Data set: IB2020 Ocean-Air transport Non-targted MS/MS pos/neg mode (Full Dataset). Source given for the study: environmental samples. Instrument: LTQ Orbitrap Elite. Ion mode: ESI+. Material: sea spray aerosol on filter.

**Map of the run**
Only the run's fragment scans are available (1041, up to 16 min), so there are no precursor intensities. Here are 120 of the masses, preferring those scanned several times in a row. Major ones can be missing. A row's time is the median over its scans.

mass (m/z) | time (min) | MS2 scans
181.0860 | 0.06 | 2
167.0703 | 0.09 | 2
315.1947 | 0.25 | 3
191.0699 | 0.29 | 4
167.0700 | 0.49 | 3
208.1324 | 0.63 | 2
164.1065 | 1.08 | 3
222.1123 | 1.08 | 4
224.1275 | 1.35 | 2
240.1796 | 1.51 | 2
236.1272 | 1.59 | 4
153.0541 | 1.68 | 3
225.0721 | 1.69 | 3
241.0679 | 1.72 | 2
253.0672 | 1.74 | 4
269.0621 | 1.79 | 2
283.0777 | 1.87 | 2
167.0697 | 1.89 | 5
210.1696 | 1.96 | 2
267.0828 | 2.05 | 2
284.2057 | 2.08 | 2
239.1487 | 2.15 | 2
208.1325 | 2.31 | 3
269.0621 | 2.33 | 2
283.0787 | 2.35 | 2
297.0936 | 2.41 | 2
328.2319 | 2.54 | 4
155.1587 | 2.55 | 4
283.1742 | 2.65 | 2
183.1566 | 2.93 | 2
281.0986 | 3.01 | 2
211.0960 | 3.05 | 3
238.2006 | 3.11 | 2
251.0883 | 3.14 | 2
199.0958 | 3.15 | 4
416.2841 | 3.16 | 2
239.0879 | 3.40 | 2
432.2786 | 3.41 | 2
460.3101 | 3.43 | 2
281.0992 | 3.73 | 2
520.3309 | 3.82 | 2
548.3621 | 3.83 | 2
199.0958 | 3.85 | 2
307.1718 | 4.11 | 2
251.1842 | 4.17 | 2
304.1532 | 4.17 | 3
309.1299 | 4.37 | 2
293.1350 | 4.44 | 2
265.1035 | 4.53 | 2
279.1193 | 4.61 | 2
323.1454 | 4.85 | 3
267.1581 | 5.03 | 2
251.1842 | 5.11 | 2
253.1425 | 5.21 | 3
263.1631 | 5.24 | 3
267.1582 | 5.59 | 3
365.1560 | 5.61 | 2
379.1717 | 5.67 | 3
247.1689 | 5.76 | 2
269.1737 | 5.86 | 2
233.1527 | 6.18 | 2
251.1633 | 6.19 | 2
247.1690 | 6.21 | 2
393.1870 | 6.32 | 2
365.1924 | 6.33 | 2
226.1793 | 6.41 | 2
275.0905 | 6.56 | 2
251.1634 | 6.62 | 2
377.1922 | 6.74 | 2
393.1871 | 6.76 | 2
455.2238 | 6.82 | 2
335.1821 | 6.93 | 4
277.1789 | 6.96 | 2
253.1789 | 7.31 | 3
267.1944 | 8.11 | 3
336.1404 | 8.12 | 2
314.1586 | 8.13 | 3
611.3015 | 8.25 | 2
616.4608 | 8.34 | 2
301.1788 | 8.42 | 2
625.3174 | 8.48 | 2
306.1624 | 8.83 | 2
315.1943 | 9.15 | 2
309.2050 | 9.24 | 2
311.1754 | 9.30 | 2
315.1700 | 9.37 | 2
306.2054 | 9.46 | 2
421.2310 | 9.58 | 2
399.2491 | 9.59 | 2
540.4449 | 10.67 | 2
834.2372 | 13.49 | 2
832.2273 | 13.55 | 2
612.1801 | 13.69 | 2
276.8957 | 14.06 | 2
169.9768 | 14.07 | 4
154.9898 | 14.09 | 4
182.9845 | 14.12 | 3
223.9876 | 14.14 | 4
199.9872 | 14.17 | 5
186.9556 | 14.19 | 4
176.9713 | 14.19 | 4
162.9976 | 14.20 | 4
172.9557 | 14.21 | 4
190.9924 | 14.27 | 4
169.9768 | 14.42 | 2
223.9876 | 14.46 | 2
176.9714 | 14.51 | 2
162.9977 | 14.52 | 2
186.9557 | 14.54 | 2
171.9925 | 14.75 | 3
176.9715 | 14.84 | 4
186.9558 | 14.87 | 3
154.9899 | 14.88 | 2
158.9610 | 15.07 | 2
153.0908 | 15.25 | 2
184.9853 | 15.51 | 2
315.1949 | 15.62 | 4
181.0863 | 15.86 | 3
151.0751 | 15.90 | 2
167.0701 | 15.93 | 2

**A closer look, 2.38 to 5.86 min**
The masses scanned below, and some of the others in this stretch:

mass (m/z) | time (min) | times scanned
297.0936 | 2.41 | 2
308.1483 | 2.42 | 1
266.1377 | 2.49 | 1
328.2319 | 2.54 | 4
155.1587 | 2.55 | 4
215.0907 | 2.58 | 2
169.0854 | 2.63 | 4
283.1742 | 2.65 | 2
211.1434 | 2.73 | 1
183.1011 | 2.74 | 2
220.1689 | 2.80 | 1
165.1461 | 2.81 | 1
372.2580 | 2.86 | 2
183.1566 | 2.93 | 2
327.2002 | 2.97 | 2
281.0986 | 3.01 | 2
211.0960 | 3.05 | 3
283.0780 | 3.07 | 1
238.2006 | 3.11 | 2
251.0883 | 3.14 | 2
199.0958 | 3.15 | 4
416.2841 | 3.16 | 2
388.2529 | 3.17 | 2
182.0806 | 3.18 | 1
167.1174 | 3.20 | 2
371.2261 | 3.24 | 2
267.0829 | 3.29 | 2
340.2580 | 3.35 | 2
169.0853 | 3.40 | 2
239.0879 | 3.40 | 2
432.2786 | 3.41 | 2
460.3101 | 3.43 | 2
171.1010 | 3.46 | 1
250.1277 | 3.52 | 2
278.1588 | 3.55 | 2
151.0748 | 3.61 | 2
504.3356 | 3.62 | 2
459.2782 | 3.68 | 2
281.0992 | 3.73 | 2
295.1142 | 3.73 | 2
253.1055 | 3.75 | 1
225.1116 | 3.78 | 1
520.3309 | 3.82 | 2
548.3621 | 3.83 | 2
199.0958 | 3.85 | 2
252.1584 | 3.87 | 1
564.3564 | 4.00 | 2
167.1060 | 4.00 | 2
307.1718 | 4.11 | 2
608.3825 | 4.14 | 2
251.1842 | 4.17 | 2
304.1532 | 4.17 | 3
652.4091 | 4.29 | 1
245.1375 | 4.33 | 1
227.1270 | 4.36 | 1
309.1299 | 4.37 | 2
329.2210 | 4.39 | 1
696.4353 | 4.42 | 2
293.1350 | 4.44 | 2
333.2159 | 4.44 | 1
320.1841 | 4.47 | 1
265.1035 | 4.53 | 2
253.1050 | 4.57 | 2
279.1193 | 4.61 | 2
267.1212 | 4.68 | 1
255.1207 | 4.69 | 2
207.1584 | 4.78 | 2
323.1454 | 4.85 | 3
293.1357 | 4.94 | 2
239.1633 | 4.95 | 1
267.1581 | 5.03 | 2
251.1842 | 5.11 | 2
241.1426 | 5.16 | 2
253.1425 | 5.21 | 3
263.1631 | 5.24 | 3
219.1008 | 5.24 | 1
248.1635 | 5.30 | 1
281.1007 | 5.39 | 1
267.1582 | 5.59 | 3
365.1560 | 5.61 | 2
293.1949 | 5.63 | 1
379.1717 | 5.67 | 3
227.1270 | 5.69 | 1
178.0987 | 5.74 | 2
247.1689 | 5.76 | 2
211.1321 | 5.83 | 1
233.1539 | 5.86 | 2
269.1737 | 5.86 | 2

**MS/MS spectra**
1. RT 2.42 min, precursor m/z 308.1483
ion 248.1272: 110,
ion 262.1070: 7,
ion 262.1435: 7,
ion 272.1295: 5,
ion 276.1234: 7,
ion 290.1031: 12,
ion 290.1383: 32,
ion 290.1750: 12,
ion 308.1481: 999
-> [M+H]+ of C16H21NO5, probably CN(C)c1ccc2c(c1)C1CC(CC(=O)O)OC(CO)C1O2. (p = 0.72).
Peak assignments: 248.1272 C14H18NO3+ (*C1CC2c3cc(N(C)C)ccc3OC2C(CO)O1); 262.1070 C14H16NO4+ (loss of C2H6O); 262.1435 C15H20NO3+ (loss of CH2O2); 290.1383 C16H20NO4+ (loss of H2O); 308.1481 precursor
Candidates for C16H21NO5 [M+H]+, with the chance of each: 0.72 CN(C)c1ccc2c(c1)C1CC(CC(=O)O)OC(CO)C1O2; 0.28 not listed

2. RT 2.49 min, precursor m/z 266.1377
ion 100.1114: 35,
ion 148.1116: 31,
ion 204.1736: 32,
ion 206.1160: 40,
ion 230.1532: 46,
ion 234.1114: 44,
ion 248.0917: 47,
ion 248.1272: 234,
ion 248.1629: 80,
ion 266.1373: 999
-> The ion is C14H20NO4+. (p = 0.97).
Peak assignments: 100.1114 C6H14N+; 148.1116 C10H14N+; 206.1160 C12H16NO2+ (loss of C2H4O2); 234.1114 C13H16NO3+ (loss of CH4O); 248.1272 C14H18NO3+ (loss of H2O); 266.1373 precursor

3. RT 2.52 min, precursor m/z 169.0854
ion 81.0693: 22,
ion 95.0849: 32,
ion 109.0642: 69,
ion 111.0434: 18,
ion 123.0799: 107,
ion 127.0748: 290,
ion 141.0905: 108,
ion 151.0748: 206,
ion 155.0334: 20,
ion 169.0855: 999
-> The ion is C9H13O3+. (p = 1.00).
Peak assignments: 81.0693 C6H9+ (loss of C3H4O3); 95.0849 C7H11+ (loss of C2H2O3); 109.0642 C7H9O+ (loss of C2H4O2); 111.0434 C6H7O2+ (loss of C3H6O); 123.0799 C8H11O+ (loss of CH2O2); 127.0748 C7H11O2+ (loss of C2H2O); 141.0905 C8H13O2+ (loss of CO); 151.0748 C9H11O2+ (loss of H2O); 169.0855 precursor

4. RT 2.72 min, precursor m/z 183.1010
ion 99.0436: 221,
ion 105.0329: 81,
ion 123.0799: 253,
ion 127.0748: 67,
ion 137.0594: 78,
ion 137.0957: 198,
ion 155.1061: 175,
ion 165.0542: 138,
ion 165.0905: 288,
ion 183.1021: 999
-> The ion is C10H15O3+. (p = 1.00).
Peak assignments: 99.0436 C5H7O2+ (loss of C5H8O); 105.0329 C7H5O+; 123.0799 C8H11O+ (loss of C2H4O2); 127.0748 C7H11O2+ (loss of C3H4O); 137.0594 C8H9O2+ (loss of C2H6O); 137.0957 C9H13O+ (loss of CH2O2); 155.1061 C9H15O2+ (loss of CO); 165.0905 C10H13O2+ (loss of H2O); 183.1021 precursor

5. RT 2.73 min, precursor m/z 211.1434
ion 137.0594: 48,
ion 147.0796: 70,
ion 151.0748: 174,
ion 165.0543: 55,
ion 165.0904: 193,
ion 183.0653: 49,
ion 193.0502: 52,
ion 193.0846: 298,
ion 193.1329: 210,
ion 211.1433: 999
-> The ion is C11H19N2O2+. (p = 0.99).
Peak assignments: 137.0594 C8H9O2+ (loss of C3H10N2); 147.0796 C10H11O+; 151.0748 C9H11O2+ (loss of C2H8N2); 165.0904 C10H13O2+ (loss of CH6N2); 193.1329 C11H17N2O+ (loss of H2O); 211.1433 precursor

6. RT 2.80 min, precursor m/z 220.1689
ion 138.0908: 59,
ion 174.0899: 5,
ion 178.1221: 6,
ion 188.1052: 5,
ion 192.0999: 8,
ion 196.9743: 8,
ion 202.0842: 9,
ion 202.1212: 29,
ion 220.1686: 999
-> C14H22NO+; most likely C14H21NO as [M+H]+. No structure assigned. (p = 0.72).
Peak assignments: 138.0908 C8H12NO+ (loss of C6H10); 178.1221 C11H16NO+ (loss of C3H6); 220.1686 precursor

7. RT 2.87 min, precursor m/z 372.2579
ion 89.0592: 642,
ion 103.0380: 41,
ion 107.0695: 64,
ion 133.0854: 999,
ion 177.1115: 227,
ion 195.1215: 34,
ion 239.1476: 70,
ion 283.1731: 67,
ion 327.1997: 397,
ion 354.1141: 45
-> C16H38NO8+; most likely C16H34O8 as [M+NH4]+. No structure assigned. (p = 0.94).
Peak assignments: 89.0592 C4H9O2+; 103.0380 C4H7O3+; 107.0695 C4H11O3+; 133.0854 C6H13O3+; 177.1115 C8H17O4+; 239.1476 C10H23O6+; 283.1731 C12H27O7+ (loss of C4H11NO); 327.1997 C14H31O8+ (loss of C2H7N)
Candidates for C16H34O8 [M+NH4]+, with the chance of each: 0.20 CCOCCOCCOCCOCCOCCOCCOCCO; 0.80 not listed

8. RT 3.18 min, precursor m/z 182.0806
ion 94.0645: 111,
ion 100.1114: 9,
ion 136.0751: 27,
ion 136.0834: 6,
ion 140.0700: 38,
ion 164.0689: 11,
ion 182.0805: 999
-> C9H12NO3+; most likely C9H11NO3 as [M+H]+. No structure assigned. (p = 0.89).
Peak assignments: 94.0645 C6H8N+ (loss of C3H4O3); 136.0751 C8H10NO+ (loss of CH2O2); 140.0700 C7H10NO2+ (loss of C2H2O); 182.0805 precursor

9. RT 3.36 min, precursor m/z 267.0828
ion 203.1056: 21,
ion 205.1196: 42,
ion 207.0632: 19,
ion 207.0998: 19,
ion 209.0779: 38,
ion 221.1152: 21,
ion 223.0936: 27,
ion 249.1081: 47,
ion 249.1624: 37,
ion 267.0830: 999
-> The ion is C11H16NaO6+. Another ion of the same compound would help confirm this.

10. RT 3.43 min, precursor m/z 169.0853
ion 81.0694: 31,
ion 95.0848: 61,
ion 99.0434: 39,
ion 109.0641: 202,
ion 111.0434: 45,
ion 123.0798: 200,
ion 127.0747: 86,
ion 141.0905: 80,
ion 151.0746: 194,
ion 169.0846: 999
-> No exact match. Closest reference: 3,4-dihydroxyphenylglycol, OCC(O)c1ccc(O)c(O)c1 ([M+H-H2O]+ 153.0546), shifted by +16.0313 (+CH4). Ion formula C9H13O3+. The scaffold is a hypothesis.
Peak assignments: 81.0694 C6H9+ (loss of C3H4O3); 95.0848 C7H11+ (loss of C2H2O3); 109.0641 C7H9O+ (loss of C2H4O2); 111.0434 C6H7O2+ (loss of C3H6O); 123.0798 C8H11O+ (loss of CH2O2); 127.0747 C7H11O2+ (loss of C2H2O); 141.0905 C8H13O2+ (loss of CO); 151.0746 C9H11O2+ (loss of H2O); 169.0846 precursor

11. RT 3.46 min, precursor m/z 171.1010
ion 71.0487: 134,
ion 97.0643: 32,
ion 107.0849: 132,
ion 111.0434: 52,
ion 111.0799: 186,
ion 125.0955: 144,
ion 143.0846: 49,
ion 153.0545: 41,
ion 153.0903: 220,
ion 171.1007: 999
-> C9H15O3+; most likely C9H14O3 as [M+H]+. No structure assigned. (p = 0.86).
Peak assignments: 71.0487 C4H7O+; 97.0643 C6H9O+ (loss of C3H6O2); 107.0849 C8H11+ (loss of CH2O2 + H2O); 111.0434 C6H7O2+ (loss of C3H8O); 111.0799 C7H11O+ (loss of C2H4O2); 125.0955 C8H13O+ (loss of CH2O2); 153.0903 C9H13O2+ (loss of H2O); 171.1007 precursor

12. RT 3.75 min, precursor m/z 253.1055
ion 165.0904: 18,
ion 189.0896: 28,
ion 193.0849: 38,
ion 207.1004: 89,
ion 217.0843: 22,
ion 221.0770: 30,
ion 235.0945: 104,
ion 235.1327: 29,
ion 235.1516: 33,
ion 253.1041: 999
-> Neutral losses: H2O to 235.0945, CH2O2 to 207.1004, C2H4O2 to 193.0849, CH2O2 + H2O to 189.0896. Low-mass fragments fit 165.0904 C10H13O2+.

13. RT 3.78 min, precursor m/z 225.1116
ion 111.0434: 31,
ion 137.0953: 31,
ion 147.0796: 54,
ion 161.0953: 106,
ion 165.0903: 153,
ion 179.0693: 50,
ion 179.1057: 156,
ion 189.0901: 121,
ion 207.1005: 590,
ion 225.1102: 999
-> C12H17O4+; most likely C12H16O4 as [M+H]+. No structure assigned. (p = 0.92).
Peak assignments: 111.0434 C6H7O2+; 137.0953 C9H13O+ (loss of C3H4O3); 147.0796 C10H11O+ (loss of C2H6O3); 161.0953 C11H13O+ (loss of CH2O2 + H2O); 165.0903 C10H13O2+ (loss of C2H4O2); 179.0693 C10H11O3+ (loss of C2H6O); 179.1057 C11H15O2+ (loss of CH2O2); 189.0901 C12H13O2+ (loss of 2 H2O); 207.1005 C12H15O3+ (loss of H2O); 225.1102 precursor

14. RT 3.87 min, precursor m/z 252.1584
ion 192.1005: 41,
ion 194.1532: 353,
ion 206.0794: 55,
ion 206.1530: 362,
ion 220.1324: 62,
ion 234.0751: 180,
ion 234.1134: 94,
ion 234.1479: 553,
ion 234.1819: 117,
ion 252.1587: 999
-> C14H22NO3+; most likely C14H21NO3 as [M+H]+. No structure assigned. (p = 0.85).
Peak assignments: 192.1005 C11H14NO2+ (loss of C3H8O); 194.1532 C12H20NO+ (loss of C2H2O2); 206.1530 C13H20NO+ (loss of CH2O2); 220.1324 C13H18NO2+ (loss of CH4O); 234.1479 C14H20NO2+ (loss of H2O); 252.1587 precursor
Candidates for C14H21NO3 [M+H]+, with the chance of each: 0.10 CCCCCCCNc1c(O)cccc1C(=O)O; 0.90 not listed

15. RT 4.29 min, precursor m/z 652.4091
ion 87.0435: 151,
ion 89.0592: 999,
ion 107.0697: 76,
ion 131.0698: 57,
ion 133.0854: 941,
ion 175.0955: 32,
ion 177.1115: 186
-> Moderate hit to HO-PEG14-OH, O(CCOCCOCCOCCO)CCOCCOCCOCCOCCOCCOCCOCCOCCOCCO; C28H58O15 as [M+NH4]+. The formula is firmer than the structure.
Peak assignments: 87.0435 C4H7O2+; 89.0592 C4H9O2+; 131.0698 C6H11O3+; 133.0854 C6H13O3+; 175.0955 C8H15O4+; 177.1115 C8H17O4+

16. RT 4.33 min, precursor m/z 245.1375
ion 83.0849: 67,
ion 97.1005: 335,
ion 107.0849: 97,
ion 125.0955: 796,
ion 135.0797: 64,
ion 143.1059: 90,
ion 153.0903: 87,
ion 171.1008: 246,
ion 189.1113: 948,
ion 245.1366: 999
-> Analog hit: Diethyl 2-methyl-3-oxosuccinate | CCOC(=O)C(=O)C(C)C(=O)OCC | [M+H]+ | delta +42.0470 | +C3H6. That gives C12H20O5 ([M+H]+). Treat the relationship as a lead only.
Peak assignments: 83.0849 C6H11+; 97.1005 C7H13+; 107.0849 C8H11+; 125.0955 C8H13O+; 135.0797 C9H11O+; 153.0903 C9H13O2+ (loss of C3H8O3); 171.1008 C9H15O3+ (loss of C3H6O2); 189.1113 C9H17O4+ (loss of C3H4O); 245.1366 precursor

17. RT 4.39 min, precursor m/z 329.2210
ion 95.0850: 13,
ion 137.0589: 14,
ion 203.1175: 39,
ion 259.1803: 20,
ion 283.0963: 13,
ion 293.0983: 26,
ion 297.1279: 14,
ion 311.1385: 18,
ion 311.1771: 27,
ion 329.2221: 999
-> Ion formula probably C20H29N2O2+.

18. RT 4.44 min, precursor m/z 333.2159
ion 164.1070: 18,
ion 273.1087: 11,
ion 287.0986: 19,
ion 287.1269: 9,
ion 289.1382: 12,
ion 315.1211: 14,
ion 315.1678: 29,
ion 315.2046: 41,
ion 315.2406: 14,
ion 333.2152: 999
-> Ion formula probably C19H29N2O3+.

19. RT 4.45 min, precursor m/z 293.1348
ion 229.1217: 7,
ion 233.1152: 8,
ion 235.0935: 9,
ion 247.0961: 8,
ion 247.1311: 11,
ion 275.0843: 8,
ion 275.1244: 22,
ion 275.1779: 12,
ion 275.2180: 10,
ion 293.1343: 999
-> Ion formula probably C14H22NaO5+. Another ion of the same compound would help confirm this.

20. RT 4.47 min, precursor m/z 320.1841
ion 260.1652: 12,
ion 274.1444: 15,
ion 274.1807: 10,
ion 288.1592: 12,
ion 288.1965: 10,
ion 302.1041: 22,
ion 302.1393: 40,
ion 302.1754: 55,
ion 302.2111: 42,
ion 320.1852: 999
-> Ion formula probably C18H26NO4+.

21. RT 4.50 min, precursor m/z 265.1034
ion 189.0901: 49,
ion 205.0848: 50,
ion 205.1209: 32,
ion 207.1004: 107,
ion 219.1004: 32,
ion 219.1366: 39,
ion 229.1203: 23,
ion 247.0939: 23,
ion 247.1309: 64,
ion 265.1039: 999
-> The ion is C12H18NaO5+. Another ion of the same compound would help confirm this. (p = 0.95).
Peak assignments: 189.0901 C12H13O2+; 205.0848 C12H13O3+; 207.1004 C12H15O3+; 247.0939 C12H16NaO4+ (loss of H2O); 265.1039 precursor

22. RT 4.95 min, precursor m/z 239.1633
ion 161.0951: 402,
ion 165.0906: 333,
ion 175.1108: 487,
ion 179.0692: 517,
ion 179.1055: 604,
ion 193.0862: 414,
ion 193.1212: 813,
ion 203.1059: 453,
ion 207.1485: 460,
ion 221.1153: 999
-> C14H23O3+; most likely C14H22O3 as [M+H]+. No structure assigned. (p = 0.89).
Peak assignments: 161.0951 C11H13O+; 165.0906 C10H13O2+ (loss of C4H10O); 175.1108 C12H15O+; 179.1055 C11H15O2+ (loss of C3H8O); 193.1212 C12H17O2+ (loss of C2H6O)

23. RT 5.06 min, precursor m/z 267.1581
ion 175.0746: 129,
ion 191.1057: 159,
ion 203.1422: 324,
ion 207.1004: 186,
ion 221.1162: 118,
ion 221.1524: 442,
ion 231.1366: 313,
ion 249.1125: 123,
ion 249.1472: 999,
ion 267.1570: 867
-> C15H23O4+; most likely C15H22O4 as [M+H]+. No structure assigned. (p = 0.80).
Peak assignments: 191.1057 C12H15O2+ (loss of C3H8O2); 203.1422 C14H19O+ (loss of CH2O2 + H2O); 207.1004 C12H15O3+ (loss of C3H8O); 221.1162 C13H17O3+ (loss of C2H6O); 221.1524 C14H21O2+ (loss of CH2O2); 231.1366 C15H19O2+ (loss of 2 H2O); 249.1472 C15H21O3+ (loss of H2O); 267.1570 precursor
Candidates for C15H22O4 [M+H]+, with the chance of each: 0.21 CC1=COC2OC3(C)CCC4C(C)CCC1C24OO3; 0.03 Deoxyartemisinin, CC1CCC2C(C)C(=O)OC3OC4(C)CCC1C32O4; 0.76 not listed

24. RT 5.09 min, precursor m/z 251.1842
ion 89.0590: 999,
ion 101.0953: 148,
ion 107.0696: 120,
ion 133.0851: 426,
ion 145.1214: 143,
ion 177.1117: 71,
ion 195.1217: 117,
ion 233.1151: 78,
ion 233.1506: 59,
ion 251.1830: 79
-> Level 3: C12H26O5 | [M+H]+ | Tetraethyleneglycol monobutyl ether or isomer | CCCCOCCOCCOCCOCCO.
Peak assignments: 89.0590 C4H9O2+; 101.0953 C6H13O+; 107.0696 C4H11O3+; 133.0851 C6H13O3+; 145.1214 C8H17O2+; 177.1117 C8H17O4+ (loss of C4H10O); 195.1217 C8H19O5+ (loss of C4H8); 251.1830 precursor

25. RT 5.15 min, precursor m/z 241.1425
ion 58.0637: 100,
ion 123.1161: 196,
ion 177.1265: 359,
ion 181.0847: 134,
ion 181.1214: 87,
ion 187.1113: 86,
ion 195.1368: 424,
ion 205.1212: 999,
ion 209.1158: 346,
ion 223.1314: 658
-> C13H21O4+; most likely C13H20O4 as [M+H]+. No structure assigned. (p = 0.78).
Peak assignments: 123.1161 C9H15+; 177.1265 C12H17O+ (loss of CH2O2 + H2O); 181.0847 C10H13O3+ (loss of C3H8O); 181.1214 C11H17O2+ (loss of C2H4O2); 187.1113 C13H15O+ (loss of 3 H2O); 195.1368 C12H19O2+ (loss of CH2O2); 205.1212 C13H17O2+ (loss of 2 H2O); 209.1158 C12H17O3+ (loss of CH4O); 223.1314 C13H19O3+ (loss of H2O)

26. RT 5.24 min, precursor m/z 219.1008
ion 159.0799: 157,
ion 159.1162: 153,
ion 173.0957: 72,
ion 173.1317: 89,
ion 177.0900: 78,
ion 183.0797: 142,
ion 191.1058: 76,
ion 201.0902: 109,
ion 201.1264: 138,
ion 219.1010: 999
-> The ion is C13H15O3+. (p = 0.99).
Peak assignments: 159.0799 C11H11O+ (loss of C2H4O2); 173.0957 C12H13O+ (loss of CH2O2); 177.0900 C11H13O2+ (loss of C2H2O); 183.0797 C13H11O+ (loss of 2 H2O); 191.1058 C12H15O2+ (loss of CO); 201.0902 C13H13O2+ (loss of H2O); 219.1010 precursor

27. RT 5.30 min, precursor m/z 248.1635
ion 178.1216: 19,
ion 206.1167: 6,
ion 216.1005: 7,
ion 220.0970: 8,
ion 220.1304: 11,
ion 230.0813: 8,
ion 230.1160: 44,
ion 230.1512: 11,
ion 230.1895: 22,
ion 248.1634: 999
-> C15H22NO2+; most likely C15H21NO2 as [M+H]+. No structure assigned.

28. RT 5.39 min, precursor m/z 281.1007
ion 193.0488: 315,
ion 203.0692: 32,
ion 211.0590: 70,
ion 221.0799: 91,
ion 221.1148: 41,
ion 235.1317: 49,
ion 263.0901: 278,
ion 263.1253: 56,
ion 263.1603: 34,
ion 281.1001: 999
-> C14H17O6+; most likely C14H16O6 as [M+H]+. No structure assigned. (p = 0.78).
Peak assignments: 193.0488 C10H9O4+ (loss of C4H8O2); 203.0692 C12H11O3+ (loss of C2H6O3); 211.0590 C10H11O5+ (loss of C4H6O); 221.0799 C12H13O4+ (loss of C2H4O2); 263.0901 C14H15O5+ (loss of H2O); 281.1001 precursor

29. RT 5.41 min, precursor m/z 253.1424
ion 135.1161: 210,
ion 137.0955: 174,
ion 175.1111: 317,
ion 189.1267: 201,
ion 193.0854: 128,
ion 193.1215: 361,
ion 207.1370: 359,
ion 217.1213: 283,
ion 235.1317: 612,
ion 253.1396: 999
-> C14H21O4+; most likely C14H20O4 as [M+H]+. No structure assigned. (p = 0.85).
Peak assignments: 135.1161 C10H15+; 137.0955 C9H13O+; 175.1111 C12H15O+ (loss of C2H6O3); 189.1267 C13H17O+ (loss of CH2O2 + H2O); 193.0854 C11H13O3+ (loss of C3H8O); 193.1215 C12H17O2+ (loss of C2H4O2); 207.1370 C13H19O2+ (loss of CH2O2); 217.1213 C14H17O2+ (loss of 2 H2O); 235.1317 C14H19O3+ (loss of H2O); 253.1396 precursor

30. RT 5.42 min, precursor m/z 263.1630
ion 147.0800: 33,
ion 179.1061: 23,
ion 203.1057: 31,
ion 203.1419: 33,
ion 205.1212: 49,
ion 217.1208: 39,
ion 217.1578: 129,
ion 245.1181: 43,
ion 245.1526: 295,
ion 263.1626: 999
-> C16H23O3+; most likely C16H22O3 as [M+H]+. No structure assigned. (p = 0.96).
Peak assignments: 147.0800 C10H11O+; 179.1061 C11H15O2+ (loss of C5H8O); 203.1057 C13H15O2+ (loss of C3H8O); 203.1419 C14H19O+ (loss of C2H4O2); 205.1212 C13H17O2+ (loss of C3H6O); 217.1208 C14H17O2+ (loss of C2H6O); 217.1578 C15H21O+ (loss of CH2O2); 245.1526 C16H21O2+ (loss of H2O); 263.1626 precursor

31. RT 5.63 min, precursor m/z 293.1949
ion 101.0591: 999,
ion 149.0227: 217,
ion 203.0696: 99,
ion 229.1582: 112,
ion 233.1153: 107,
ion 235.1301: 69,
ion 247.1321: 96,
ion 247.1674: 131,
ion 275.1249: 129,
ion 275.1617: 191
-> The ion is C14H29O6+. (p = 0.98).
Peak assignments: 101.0591 C5H9O2+

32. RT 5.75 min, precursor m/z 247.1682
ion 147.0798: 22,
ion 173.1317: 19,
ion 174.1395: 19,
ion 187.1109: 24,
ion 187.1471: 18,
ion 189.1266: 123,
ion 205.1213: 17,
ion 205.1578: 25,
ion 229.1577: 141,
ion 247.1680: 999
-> The ion is C16H23O2+. (p = 1.00).
Peak assignments: 147.0798 C10H11O+; 173.1317 C13H17+ (loss of C3H6O2); 174.1395 C13H18+•; 187.1109 C13H15O+ (loss of C3H8O); 187.1471 C14H19+ (loss of C2H4O2); 189.1266 C13H17O+ (loss of C3H6O); 205.1213 C13H17O2+ (loss of C3H6); 205.1578 C14H21O+ (loss of C2H2O); 229.1577 C16H21O+ (loss of H2O); 247.1680 precursor

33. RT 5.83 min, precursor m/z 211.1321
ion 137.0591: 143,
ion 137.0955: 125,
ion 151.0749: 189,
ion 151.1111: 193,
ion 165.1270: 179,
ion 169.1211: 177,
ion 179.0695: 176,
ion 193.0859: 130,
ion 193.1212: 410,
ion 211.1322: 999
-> The ion is C12H19O3+. (p = 1.00).
Peak assignments: 137.0591 C8H9O2+ (loss of C4H10O); 137.0955 C9H13O+ (loss of C3H6O2); 151.0749 C9H11O2+ (loss of C3H8O); 151.1111 C10H15O+ (loss of C2H4O2); 165.1270 C11H17O+ (loss of CH2O2); 169.1211 C10H17O2+ (loss of C2H2O); 193.1212 C12H17O2+ (loss of H2O); 211.1322 precursor

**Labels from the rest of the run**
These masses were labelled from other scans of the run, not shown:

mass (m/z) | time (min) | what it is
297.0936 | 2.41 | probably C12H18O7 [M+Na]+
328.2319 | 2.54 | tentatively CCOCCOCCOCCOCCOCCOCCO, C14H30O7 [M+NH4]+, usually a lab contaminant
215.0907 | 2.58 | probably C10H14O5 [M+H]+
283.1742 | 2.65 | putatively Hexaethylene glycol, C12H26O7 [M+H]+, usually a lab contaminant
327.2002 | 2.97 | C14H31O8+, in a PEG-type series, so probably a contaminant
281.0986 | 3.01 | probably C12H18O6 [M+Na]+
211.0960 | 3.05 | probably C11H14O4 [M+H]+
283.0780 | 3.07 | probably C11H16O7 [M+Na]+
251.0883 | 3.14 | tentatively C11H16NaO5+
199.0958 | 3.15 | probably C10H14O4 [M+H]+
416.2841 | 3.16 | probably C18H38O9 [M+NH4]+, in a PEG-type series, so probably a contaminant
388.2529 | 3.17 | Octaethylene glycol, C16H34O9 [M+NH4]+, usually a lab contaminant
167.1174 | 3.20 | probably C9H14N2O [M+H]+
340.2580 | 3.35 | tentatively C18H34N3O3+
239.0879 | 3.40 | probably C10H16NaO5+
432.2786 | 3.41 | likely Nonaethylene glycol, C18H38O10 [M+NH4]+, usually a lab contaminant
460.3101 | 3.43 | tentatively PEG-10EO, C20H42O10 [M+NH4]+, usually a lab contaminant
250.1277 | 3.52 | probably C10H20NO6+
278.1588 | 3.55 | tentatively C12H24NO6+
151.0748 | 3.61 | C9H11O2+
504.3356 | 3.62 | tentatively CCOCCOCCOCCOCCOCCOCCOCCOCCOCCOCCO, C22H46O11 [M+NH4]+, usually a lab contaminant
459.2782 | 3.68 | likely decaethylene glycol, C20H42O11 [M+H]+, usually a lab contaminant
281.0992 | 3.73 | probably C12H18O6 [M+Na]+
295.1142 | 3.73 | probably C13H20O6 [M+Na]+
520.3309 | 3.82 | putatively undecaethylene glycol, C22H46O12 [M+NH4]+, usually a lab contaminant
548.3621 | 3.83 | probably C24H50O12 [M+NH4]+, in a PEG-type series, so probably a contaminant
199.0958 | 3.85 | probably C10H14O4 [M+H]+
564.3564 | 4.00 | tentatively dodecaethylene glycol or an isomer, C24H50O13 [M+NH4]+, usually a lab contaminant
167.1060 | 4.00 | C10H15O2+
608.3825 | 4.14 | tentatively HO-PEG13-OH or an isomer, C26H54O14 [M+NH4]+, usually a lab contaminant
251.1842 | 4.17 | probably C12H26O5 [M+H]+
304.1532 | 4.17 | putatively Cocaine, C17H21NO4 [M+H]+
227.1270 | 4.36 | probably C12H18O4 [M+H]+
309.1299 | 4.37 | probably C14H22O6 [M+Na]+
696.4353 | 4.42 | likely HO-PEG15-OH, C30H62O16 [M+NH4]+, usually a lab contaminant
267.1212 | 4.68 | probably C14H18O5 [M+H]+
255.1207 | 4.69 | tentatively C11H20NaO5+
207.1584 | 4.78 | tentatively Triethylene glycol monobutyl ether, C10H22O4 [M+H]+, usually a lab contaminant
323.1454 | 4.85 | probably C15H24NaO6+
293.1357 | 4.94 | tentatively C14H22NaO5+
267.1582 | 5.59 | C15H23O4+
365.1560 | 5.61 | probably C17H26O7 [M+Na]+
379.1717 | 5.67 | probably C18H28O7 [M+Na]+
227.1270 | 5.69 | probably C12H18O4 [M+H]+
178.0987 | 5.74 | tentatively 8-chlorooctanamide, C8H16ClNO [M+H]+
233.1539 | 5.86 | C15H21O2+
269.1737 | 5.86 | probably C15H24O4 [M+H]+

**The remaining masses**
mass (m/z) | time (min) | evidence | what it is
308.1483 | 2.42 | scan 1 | likely CN(C)c1ccc2c(c1)C1CC(CC(=O)O)OC(CO)C1O2, C16H21NO5 [M+H]+
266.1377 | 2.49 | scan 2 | C14H20NO4+
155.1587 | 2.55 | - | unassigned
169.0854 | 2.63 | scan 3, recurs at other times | C9H13O3+ (perhaps background, or a peak's tail)
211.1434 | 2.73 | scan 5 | C11H19N2O2+
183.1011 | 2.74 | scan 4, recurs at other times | C10H15O3+ (perhaps background, or a peak's tail)
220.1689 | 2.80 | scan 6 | probably C14H21NO [M+H]+
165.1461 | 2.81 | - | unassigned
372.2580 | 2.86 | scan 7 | probably C16H34O8 [M+NH4]+, in a PEG-type series, so probably a contaminant
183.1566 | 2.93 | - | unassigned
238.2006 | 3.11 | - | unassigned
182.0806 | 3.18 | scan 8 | probably C9H11NO3 [M+H]+
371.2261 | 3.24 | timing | probably [M+H]+ of the molecule that gives 388.2529 (Octaethylene glycol), usually a lab contaminant
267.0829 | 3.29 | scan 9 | probably C11H16NaO6+
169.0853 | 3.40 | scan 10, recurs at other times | C9H13O3+ (perhaps background, or a peak's tail)
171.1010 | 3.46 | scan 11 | probably C9H14O3 [M+H]+
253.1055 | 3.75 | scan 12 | unassigned
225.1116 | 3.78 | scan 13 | probably C12H16O4 [M+H]+
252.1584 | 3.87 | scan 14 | probably C14H21NO3 [M+H]+
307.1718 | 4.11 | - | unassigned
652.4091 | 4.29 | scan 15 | tentatively HO-PEG14-OH or an isomer, C28H58O15 [M+NH4]+, usually a lab contaminant
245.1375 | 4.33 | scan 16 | probably C12H20O5 [M+H]+
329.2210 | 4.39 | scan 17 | tentatively C20H29N2O2+
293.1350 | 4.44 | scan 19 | tentatively C14H22NaO5+
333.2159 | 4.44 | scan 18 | tentatively C19H29N2O3+
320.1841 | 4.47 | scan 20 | tentatively C18H26NO4+
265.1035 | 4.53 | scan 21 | probably C12H18NaO5+
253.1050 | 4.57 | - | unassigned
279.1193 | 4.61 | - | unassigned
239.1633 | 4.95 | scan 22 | probably C14H22O3 [M+H]+
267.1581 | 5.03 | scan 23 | probably C15H22O4 [M+H]+
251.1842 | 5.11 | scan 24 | tentatively Tetraethyleneglycol monobutyl ether or an isomer, C12H26O5 [M+H]+, usually a lab contaminant
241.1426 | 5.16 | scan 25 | probably C13H20O4 [M+H]+
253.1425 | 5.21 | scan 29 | probably C14H20O4 [M+H]+
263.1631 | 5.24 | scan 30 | probably C16H22O3 [M+H]+
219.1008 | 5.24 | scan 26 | C13H15O3+
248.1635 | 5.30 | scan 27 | probably C15H21NO2 [M+H]+
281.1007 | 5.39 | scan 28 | probably C14H16O6 [M+H]+
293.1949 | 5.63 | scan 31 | C14H29O6+
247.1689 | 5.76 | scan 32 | C16H23O2+
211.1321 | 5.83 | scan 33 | C12H19O3+

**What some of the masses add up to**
- At 3.17 min, 2 masses probably come from one molecule, Octaethylene glycol (C16H34O9), usually a lab contaminant: 388.2529 [M+NH4]+ and 371.2261 [M+H]+.